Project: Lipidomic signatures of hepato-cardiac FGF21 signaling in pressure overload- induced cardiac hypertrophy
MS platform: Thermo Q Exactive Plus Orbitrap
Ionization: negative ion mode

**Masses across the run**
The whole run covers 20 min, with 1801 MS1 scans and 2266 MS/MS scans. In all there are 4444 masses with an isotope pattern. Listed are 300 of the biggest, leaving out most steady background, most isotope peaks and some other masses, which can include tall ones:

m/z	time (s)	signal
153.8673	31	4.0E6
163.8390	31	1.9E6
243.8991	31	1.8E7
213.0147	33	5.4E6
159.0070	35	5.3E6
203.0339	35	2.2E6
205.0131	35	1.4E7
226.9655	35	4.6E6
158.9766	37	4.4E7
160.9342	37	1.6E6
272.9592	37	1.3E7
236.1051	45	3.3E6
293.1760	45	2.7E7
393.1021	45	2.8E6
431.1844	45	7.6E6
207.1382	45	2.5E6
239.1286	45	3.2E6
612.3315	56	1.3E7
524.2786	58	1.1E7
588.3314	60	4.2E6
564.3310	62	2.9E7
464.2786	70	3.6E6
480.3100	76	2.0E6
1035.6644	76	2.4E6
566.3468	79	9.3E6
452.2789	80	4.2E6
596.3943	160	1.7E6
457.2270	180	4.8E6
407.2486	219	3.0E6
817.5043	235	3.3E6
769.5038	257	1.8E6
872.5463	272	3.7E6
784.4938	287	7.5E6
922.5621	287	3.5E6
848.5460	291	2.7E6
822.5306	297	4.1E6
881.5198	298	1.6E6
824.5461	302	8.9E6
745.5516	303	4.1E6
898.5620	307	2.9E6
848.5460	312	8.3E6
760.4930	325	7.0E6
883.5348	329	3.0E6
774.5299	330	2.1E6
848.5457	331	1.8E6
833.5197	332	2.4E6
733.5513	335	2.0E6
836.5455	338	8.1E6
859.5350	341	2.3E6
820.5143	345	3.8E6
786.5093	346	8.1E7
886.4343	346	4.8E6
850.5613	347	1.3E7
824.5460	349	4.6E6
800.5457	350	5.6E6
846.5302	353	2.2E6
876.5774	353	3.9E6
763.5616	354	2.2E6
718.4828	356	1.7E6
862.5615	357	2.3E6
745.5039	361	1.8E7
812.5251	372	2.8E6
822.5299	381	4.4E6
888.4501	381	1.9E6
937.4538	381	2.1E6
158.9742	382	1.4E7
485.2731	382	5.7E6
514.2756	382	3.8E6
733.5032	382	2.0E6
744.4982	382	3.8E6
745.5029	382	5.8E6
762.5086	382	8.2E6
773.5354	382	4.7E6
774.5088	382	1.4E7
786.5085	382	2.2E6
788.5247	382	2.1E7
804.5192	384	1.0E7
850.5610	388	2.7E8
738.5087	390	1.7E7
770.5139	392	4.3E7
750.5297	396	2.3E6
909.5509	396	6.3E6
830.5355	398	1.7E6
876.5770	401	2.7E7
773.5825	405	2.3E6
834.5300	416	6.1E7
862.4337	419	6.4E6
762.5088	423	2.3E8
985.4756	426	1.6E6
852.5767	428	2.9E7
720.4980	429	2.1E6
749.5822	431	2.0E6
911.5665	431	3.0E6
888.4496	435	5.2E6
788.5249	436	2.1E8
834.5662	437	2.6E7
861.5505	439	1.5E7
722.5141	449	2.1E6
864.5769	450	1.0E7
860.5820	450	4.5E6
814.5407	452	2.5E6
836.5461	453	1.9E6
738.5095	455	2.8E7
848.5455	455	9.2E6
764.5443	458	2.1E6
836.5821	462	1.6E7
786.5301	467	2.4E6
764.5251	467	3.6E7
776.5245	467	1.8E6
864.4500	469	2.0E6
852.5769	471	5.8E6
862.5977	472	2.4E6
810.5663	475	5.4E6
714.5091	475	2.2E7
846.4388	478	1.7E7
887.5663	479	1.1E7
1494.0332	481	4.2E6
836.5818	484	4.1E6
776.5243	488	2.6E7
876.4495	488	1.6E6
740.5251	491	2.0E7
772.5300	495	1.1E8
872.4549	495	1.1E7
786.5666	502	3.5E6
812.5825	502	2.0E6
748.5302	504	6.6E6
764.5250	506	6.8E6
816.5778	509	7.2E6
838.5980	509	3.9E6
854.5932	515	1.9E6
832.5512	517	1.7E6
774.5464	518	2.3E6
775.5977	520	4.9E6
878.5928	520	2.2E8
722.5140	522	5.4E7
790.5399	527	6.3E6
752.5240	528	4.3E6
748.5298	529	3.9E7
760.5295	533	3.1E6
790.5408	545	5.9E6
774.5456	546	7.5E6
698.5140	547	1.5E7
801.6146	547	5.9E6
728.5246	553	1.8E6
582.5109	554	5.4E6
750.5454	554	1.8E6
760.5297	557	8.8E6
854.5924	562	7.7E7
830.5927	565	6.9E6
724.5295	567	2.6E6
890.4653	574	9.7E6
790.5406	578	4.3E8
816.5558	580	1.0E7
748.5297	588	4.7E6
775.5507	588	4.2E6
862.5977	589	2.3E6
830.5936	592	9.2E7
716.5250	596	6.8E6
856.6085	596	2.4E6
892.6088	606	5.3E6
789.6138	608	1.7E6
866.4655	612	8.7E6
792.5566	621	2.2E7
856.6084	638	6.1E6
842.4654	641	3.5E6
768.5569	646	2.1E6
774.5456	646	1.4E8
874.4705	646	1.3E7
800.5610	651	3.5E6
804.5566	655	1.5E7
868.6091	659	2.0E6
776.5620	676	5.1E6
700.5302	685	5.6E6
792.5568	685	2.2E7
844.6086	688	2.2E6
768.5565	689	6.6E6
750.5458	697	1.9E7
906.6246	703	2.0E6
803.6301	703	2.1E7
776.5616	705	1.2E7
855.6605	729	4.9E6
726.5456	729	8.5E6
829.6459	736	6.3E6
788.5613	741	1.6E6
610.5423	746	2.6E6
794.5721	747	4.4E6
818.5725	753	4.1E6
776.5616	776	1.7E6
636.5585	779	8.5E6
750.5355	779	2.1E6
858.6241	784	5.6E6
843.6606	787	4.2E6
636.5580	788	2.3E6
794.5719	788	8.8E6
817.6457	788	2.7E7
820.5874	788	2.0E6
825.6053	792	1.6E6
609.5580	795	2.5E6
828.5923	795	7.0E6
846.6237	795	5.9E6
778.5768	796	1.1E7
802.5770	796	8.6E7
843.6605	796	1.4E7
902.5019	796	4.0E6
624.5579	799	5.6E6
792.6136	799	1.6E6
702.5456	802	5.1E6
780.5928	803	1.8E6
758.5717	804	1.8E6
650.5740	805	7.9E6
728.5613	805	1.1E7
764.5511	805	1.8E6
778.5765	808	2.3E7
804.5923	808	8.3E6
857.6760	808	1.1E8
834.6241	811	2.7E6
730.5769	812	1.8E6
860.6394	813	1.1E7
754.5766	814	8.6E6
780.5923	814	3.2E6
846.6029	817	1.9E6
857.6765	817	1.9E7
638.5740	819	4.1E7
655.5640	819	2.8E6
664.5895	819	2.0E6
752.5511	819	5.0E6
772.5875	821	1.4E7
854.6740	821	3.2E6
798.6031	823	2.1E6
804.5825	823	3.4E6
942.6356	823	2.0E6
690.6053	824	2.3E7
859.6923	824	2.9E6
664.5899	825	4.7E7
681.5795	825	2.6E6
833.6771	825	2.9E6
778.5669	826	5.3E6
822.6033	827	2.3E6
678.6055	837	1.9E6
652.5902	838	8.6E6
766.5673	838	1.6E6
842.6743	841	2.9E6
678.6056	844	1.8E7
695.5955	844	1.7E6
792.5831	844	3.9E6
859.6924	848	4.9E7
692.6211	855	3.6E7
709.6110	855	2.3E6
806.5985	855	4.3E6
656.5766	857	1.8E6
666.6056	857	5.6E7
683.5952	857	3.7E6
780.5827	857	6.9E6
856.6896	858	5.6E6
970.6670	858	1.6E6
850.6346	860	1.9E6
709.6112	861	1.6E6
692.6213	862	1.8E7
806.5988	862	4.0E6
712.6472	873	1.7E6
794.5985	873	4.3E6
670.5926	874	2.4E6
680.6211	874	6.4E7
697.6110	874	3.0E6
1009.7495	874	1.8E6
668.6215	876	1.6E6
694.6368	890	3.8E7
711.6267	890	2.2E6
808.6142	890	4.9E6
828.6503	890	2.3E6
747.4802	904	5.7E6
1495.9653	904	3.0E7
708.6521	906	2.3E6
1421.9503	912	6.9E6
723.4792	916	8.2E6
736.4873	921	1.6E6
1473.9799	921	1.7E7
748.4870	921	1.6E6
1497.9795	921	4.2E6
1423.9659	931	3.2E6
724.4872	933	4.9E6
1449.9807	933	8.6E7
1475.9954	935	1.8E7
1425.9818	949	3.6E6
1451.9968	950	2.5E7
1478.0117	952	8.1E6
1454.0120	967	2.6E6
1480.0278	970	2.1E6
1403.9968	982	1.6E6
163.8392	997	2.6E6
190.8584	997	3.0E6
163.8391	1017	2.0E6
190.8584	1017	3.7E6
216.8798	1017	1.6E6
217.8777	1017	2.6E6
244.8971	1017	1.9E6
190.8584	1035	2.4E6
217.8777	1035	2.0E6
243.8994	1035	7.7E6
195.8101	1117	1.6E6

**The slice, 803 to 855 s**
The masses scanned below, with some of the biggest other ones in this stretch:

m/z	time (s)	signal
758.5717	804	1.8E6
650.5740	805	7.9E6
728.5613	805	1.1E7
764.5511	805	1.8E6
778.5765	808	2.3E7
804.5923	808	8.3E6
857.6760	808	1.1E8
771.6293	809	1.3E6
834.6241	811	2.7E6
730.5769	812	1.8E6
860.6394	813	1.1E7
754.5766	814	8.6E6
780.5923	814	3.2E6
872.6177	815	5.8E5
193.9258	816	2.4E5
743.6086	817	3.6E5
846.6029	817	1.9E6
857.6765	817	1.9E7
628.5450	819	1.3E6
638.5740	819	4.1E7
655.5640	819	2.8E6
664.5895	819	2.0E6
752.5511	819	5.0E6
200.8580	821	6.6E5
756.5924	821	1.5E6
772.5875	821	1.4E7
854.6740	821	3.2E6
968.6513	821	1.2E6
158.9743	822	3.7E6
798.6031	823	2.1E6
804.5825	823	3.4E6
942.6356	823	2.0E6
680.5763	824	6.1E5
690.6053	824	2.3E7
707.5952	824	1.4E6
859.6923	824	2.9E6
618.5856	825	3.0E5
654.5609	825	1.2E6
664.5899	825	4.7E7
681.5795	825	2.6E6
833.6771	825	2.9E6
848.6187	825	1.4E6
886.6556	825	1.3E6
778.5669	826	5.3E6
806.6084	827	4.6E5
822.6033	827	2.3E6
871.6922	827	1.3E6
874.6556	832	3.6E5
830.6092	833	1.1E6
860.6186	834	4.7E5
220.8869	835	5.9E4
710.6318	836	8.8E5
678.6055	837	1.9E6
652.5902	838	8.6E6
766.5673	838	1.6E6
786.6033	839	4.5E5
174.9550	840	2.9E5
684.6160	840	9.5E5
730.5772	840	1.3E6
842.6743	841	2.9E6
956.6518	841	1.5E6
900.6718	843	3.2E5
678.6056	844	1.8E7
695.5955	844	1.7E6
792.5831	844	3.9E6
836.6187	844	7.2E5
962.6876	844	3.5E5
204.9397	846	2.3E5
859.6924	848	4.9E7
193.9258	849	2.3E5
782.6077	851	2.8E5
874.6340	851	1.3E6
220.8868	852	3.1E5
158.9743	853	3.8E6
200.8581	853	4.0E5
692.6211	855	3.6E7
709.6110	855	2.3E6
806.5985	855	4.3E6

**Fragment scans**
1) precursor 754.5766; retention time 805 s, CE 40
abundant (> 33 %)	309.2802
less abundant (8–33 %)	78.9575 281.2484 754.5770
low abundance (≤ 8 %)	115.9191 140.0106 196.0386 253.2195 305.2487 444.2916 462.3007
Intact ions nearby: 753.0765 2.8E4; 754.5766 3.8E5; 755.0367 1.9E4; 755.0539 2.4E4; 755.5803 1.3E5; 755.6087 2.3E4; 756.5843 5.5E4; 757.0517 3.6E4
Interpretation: Ion C43H81NO7P-, likely [M-H]- of C43H82NO7P; structure open. Likely class: Glycerophospholipids.
Annotated peaks: 281.2484 C18H33O2-; 309.2802 C20H37O2-; 754.5770 C43H81NO7P- precursor

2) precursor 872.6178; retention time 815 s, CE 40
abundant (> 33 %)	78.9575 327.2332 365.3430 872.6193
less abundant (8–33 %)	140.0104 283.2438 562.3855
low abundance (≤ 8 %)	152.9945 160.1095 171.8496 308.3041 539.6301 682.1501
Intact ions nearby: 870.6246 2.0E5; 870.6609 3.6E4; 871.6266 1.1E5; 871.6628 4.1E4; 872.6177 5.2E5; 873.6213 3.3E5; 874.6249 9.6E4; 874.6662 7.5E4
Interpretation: Lipid: PE 22:6_24:1 (C51H88NO8P, [M-H]-).
Annotated peaks: 140.0104 C6H4O4-•; 283.2438 C21H31-; 327.2332 C22H31O2-; 365.3430 C24H45O2-; 872.6193 C51H87NO8P- precursor

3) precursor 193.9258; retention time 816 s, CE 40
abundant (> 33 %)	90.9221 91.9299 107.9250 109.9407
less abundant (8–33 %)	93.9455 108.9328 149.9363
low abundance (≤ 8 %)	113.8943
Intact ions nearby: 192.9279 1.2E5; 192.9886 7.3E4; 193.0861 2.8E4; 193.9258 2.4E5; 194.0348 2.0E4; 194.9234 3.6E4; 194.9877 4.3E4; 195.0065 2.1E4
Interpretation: Reads as inorganic or metal-containing ion.

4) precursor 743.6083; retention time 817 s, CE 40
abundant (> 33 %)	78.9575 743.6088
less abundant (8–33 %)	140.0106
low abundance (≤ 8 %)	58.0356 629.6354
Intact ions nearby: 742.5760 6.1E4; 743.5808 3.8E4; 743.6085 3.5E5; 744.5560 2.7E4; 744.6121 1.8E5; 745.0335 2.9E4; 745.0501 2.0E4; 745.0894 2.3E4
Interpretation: Ion formula probably C42H84N2O6P-. Much of the strong signal is not assigned to this ion.

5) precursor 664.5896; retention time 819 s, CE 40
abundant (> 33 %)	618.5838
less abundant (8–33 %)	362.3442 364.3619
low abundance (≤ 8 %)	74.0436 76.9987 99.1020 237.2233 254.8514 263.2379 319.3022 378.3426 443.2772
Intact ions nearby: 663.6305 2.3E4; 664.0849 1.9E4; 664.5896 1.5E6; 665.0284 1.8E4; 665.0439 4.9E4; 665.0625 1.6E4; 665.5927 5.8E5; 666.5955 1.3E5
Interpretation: Ion formula C41H78NO5-; adduct and structure open. Likely class: Sphingolipids.
Annotated peaks: 618.5838 C40H76NO3-

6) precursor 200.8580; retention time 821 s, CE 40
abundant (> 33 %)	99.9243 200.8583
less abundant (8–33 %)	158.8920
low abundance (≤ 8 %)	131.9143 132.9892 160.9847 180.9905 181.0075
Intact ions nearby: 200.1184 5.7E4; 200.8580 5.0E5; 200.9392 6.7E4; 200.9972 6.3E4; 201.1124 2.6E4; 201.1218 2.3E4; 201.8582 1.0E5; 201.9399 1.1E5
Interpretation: Reads as inorganic or metal-containing ion.

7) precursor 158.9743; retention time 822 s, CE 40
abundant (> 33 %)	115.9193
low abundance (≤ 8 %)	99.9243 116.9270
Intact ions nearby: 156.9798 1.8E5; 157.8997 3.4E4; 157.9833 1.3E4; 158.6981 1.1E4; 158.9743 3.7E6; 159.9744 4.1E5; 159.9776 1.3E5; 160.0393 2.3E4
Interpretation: Reads as inorganic or metal-containing ion.

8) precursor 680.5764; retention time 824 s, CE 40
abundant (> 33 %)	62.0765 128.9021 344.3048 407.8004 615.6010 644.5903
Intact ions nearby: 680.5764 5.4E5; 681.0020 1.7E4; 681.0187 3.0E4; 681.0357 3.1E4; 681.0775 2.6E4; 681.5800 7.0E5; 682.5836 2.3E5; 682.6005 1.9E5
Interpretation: Reads as inorganic or metal-containing ion.

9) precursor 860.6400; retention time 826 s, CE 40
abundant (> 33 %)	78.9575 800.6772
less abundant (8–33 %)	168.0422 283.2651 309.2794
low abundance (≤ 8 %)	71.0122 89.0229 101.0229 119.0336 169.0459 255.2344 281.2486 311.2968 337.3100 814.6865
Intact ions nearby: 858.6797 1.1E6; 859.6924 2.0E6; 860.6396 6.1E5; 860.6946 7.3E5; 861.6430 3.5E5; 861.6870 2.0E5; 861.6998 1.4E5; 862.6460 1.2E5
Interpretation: Ion formula C47H91NO10P-; adduct and structure open. Much of the strong signal is not assigned to this ion. The spectrum may be mixed.

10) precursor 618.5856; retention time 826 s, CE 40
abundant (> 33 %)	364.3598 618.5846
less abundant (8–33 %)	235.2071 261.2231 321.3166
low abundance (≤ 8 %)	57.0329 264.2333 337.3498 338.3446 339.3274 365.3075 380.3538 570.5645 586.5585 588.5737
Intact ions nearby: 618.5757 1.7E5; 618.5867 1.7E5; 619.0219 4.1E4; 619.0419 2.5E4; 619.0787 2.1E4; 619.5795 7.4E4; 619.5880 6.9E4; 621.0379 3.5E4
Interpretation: Ion formula C40H76NO3-; adduct and structure open. The spectrum may be mixed.

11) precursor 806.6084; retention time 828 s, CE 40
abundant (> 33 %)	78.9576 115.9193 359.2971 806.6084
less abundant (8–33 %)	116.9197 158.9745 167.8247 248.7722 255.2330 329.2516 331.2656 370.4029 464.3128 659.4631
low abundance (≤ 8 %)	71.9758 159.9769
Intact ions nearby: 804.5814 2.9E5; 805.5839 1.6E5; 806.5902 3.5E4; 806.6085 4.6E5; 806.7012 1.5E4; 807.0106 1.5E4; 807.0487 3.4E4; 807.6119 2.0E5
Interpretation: Ion formula probably C47H85NO7P-. The call may need more than this one scan.

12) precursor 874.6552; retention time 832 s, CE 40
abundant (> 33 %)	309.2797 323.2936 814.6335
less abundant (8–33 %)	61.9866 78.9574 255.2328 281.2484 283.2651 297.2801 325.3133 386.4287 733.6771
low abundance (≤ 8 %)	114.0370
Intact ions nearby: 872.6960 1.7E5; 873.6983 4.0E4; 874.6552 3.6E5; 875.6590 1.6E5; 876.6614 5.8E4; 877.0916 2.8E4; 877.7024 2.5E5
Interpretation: phosphatidylcholine; PC 39:1; C47H92NO8P; [M+HCOO]-.
Annotated peaks: 255.2328 C16H31O2-; 281.2484 C18H33O2-; 297.2801 C19H37O2-; 309.2797 C20H37O2-; 814.6335 C46H89NO8P-

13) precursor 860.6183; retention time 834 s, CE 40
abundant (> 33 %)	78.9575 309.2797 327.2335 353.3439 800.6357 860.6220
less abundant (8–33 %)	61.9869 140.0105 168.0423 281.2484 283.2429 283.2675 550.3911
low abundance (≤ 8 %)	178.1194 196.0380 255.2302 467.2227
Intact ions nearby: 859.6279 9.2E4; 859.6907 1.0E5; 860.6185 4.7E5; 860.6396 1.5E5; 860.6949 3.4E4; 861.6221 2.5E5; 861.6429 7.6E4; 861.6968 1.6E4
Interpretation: phosphatidylethanolamine; PE 22:6_23:0; C50H88NO8P; [M-H]-.
Annotated peaks: 140.0105 C6H4O4-•; 168.0423 C4H11NO4P-; 196.0380 C5H11NO5P-; 281.2484 C18H33O2-; 283.2429 C21H31-; 309.2797 C20H37O2-; 327.2335 C22H31O2-; 550.3911 C35H52NO4-; 860.6220 C50H87NO8P- precursor

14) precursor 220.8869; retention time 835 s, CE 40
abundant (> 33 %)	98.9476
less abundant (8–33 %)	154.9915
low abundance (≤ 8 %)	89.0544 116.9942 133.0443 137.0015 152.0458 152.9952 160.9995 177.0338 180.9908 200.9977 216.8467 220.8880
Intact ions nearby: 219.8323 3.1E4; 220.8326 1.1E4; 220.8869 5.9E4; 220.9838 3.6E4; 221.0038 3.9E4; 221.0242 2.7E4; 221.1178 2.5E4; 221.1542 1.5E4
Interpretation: Reads as inorganic or metal-containing ion. The spectrum may be mixed.

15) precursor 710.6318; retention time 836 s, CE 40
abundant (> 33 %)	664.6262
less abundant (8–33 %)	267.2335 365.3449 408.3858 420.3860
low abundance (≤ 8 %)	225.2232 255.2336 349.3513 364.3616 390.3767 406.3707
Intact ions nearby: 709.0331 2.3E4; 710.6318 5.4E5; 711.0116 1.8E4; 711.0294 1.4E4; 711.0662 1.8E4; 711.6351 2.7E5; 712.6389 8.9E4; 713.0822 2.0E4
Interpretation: Ion formula C43H84NO6-; adduct and structure open. Likely class: Sphingolipids.
Annotated peaks: 225.2232 C15H29O-; 267.2335 C17H31O2-; 664.6262 C42H82NO4-

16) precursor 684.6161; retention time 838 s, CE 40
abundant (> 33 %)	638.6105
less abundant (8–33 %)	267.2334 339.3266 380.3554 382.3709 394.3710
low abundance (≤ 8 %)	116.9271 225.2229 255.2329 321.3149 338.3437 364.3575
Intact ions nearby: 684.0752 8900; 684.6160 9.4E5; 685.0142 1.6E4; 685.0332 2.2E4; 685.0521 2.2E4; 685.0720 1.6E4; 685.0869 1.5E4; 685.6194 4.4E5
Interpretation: Ion formula C41H82NO6-; adduct and structure open. Likely class: Sphingolipids.
Annotated peaks: 225.2229 C15H29O-; 255.2329 C16H31O2-; 267.2334 C17H31O2-; 338.3437 C22H44NO-; 339.3266 C22H43O2-; 364.3575 C24H46NO-; 638.6105 C40H80NO4-

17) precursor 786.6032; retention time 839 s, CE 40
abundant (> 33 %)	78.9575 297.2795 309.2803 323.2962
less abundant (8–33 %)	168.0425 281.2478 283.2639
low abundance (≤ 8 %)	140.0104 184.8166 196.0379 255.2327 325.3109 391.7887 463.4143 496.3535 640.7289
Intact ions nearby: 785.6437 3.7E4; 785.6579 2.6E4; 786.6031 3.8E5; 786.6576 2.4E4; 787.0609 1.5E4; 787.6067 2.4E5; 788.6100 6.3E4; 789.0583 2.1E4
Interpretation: [M-H]- of PE 39:1, C44H86NO8P (rule-based lipid annotation). Only the total of carbons and double bonds is known.
Annotated peaks: 168.0425 C4H11NO4P-; 196.0379 C5H11NO5P-; 255.2327 C16H31O2-; 281.2478 C18H33O2-; 283.2639 C18H35O2-; 297.2795 C19H37O2-; 309.2803 C20H37O2-; 323.2962 C21H39O2-; 325.3109 C21H41O2-; 463.4143 C30H55O3-

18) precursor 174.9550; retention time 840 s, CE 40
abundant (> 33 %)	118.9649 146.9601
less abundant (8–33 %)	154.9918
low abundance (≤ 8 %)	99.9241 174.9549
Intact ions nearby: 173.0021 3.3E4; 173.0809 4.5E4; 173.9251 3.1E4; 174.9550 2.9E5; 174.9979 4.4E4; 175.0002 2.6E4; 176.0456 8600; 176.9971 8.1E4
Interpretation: Reads as inorganic or metal-containing ion.

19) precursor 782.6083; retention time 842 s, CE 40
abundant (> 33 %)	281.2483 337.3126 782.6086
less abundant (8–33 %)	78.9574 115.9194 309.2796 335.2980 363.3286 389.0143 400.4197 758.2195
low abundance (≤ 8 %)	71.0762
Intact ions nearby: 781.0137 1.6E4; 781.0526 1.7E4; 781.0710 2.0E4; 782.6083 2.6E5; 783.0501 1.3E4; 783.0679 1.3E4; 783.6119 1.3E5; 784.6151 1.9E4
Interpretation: Ion C45H85NO7P-, likely [M-H]- of C45H86NO7P; structure open.

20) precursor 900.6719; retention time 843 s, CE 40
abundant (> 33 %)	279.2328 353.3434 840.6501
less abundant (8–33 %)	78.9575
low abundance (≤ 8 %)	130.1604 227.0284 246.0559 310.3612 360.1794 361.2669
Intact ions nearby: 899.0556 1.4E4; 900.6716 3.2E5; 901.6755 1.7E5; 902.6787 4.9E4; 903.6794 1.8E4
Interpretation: PC 18:2_23:0, C49H94NO8P, [M+HCOO]-; phosphatidylcholine by its class-specific fragments.
Annotated peaks: 130.1604 C8H20N-; 279.2328 C18H31O2-; 360.1794 C13H31NO8P-; 840.6501 C48H91NO8P-

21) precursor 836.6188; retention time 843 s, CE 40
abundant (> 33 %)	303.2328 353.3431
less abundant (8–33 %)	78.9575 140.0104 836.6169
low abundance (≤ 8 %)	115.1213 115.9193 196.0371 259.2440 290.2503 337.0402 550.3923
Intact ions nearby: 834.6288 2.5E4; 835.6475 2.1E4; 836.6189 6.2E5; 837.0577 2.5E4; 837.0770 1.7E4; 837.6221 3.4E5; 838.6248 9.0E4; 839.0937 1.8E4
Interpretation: Lipid: PE 20:4_23:0 (C48H88NO8P, [M-H]-).
Annotated peaks: 196.0371 C5H11NO5P-; 303.2328 C20H31O2-; 353.3431 C23H45O2-; 836.6169 C48H87NO8P- precursor

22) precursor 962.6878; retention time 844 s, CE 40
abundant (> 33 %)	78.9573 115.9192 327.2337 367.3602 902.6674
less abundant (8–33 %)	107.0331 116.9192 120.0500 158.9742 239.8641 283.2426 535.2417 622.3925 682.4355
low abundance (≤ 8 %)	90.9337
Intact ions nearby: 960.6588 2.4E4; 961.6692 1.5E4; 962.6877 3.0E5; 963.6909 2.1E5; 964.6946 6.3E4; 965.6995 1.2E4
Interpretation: Fragments are those of a phosphatidylcholine. Mass fits PC 22:6_24:0, C54H96NO8P, as [M+HCOO]-.
Annotated peaks: 283.2426 C21H31-; 327.2337 C22H31O2-

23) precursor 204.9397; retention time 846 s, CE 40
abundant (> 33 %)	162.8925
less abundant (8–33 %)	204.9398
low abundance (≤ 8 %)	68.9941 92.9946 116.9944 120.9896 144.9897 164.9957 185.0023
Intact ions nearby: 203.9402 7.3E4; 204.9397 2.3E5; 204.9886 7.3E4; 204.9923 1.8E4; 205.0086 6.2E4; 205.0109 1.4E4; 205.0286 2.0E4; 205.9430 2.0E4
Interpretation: Reads as inorganic or metal-containing ion.

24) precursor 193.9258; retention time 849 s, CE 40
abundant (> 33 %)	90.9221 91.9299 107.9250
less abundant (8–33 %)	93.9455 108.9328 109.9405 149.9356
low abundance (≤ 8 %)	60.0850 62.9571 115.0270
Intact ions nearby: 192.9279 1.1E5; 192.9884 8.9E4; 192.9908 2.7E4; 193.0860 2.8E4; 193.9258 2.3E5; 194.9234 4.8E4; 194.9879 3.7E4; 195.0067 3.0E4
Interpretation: Reads as inorganic or metal-containing ion.

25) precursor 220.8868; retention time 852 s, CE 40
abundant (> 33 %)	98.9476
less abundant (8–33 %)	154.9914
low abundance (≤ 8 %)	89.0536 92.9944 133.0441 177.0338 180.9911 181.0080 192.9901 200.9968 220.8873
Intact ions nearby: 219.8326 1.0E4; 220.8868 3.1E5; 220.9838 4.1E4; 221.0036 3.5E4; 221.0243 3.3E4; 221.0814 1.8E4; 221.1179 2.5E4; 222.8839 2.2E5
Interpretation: Reads as inorganic or metal-containing ion.

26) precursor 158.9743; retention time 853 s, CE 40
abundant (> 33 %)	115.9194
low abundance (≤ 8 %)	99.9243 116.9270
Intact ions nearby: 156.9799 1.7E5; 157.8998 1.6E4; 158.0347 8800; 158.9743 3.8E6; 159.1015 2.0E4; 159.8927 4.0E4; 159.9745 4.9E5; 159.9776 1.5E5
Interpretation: Reads as inorganic or metal-containing ion.

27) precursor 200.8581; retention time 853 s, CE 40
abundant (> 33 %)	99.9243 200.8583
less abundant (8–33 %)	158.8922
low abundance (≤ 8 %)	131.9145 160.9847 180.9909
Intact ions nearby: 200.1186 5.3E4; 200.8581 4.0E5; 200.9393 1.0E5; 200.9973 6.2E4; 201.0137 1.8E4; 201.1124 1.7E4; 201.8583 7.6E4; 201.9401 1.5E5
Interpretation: Reads as inorganic or metal-containing ion.

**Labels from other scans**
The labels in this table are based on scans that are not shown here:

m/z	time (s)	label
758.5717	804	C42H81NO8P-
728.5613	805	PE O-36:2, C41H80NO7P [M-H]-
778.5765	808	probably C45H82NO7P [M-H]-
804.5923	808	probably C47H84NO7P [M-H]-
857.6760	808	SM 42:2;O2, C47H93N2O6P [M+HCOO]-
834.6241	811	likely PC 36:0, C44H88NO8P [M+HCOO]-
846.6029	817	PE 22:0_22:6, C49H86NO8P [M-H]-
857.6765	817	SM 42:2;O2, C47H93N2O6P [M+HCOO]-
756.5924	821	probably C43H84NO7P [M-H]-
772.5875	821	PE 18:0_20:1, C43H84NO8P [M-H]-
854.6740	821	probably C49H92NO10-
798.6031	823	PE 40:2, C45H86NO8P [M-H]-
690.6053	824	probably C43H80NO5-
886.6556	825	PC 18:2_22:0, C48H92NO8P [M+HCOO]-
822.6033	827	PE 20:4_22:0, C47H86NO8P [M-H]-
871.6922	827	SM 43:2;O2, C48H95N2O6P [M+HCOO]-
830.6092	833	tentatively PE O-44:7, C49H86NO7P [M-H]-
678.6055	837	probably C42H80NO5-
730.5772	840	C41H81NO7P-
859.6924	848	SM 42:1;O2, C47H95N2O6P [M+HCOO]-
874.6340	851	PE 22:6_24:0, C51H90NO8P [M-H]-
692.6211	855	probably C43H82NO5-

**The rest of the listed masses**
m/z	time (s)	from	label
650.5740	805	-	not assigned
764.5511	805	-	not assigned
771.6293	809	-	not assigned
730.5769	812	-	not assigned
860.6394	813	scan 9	probably C47H91NO10P- (the spectrum may be mixed)
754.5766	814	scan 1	probably C43H82NO7P [M-H]-
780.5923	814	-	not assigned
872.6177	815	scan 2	PE 22:6_24:1, C51H88NO8P [M-H]-
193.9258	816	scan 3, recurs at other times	probably an inorganic or metal-containing ion (perhaps background, or a peak's tail)
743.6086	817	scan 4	tentatively C42H84N2O6P- (the spectrum may be mixed)
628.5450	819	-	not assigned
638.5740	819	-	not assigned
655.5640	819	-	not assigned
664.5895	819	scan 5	C41H78NO5-
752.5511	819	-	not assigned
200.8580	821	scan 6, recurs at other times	probably an inorganic or metal-containing ion (perhaps background, or a peak's tail)
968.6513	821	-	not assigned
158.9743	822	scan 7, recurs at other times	probably an inorganic or metal-containing ion (perhaps background, or a peak's tail)
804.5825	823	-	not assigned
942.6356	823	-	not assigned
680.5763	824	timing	probably [M+Cl]- of the molecule that gives 690.6053 (C42H79NO3)
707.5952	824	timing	probably [M+NO3]- of the molecule that gives 690.6053 (C42H79NO3)
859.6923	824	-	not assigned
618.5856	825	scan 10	probably C40H76NO3- (the spectrum may be mixed), which with 664.5899, 654.5609 and 681.5795 fits [M-H]- of C40H77NO3
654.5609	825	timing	probably [M+Cl]- of the molecule that gives 618.5856 (C40H77NO3)
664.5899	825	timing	probably [M+HCOO]- of the molecule that gives 618.5856 (C40H77NO3)
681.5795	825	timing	probably [M+NO3]- of the molecule that gives 618.5856 (C40H77NO3)
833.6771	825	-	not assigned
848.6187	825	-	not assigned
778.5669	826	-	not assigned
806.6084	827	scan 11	tentatively C47H85NO7P-
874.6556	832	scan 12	PC 39:1, C47H92NO8P [M+HCOO]-
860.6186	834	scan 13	PE 22:6_23:0, C50H88NO8P [M-H]-
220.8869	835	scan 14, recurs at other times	probably an inorganic or metal-containing ion (perhaps background, or a peak's tail)
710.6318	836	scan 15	C43H84NO6-
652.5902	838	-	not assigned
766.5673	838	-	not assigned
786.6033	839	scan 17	PE 39:1, C44H86NO8P [M-H]-
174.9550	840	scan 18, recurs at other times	probably an inorganic or metal-containing ion (perhaps background, or a peak's tail)
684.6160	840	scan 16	C41H82NO6-
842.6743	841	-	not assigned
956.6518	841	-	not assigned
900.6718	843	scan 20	PC 18:2_23:0, C49H94NO8P [M+HCOO]-
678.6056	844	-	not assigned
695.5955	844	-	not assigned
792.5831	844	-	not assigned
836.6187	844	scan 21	PE 20:4_23:0, C48H88NO8P [M-H]-
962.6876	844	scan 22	PC 22:6_24:0, C54H96NO8P [M+HCOO]-
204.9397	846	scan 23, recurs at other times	probably an inorganic or metal-containing ion (perhaps background, or a peak's tail)
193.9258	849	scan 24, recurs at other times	probably an inorganic or metal-containing ion (perhaps background, or a peak's tail)
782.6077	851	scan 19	probably C45H86NO7P [M-H]-
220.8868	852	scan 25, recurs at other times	probably an inorganic or metal-containing ion (perhaps background, or a peak's tail)
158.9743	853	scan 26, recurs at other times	probably an inorganic or metal-containing ion (perhaps background, or a peak's tail)
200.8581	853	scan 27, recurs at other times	probably an inorganic or metal-containing ion (perhaps background, or a peak's tail)
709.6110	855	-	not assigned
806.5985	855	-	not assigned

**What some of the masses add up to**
- At 824 s, 3 masses probably come from one molecule, C42H79NO3: 690.6053 [M+HCOO]-, 680.5763 [M+Cl]- and 707.5952 [M+NO3]-.
- At 825 s, 4 masses probably come from one molecule, C40H77NO3: 618.5856 [M-H]-, 664.5899 [M+HCOO]-, 654.5609 [M+Cl]- and 681.5795 [M+NO3]-.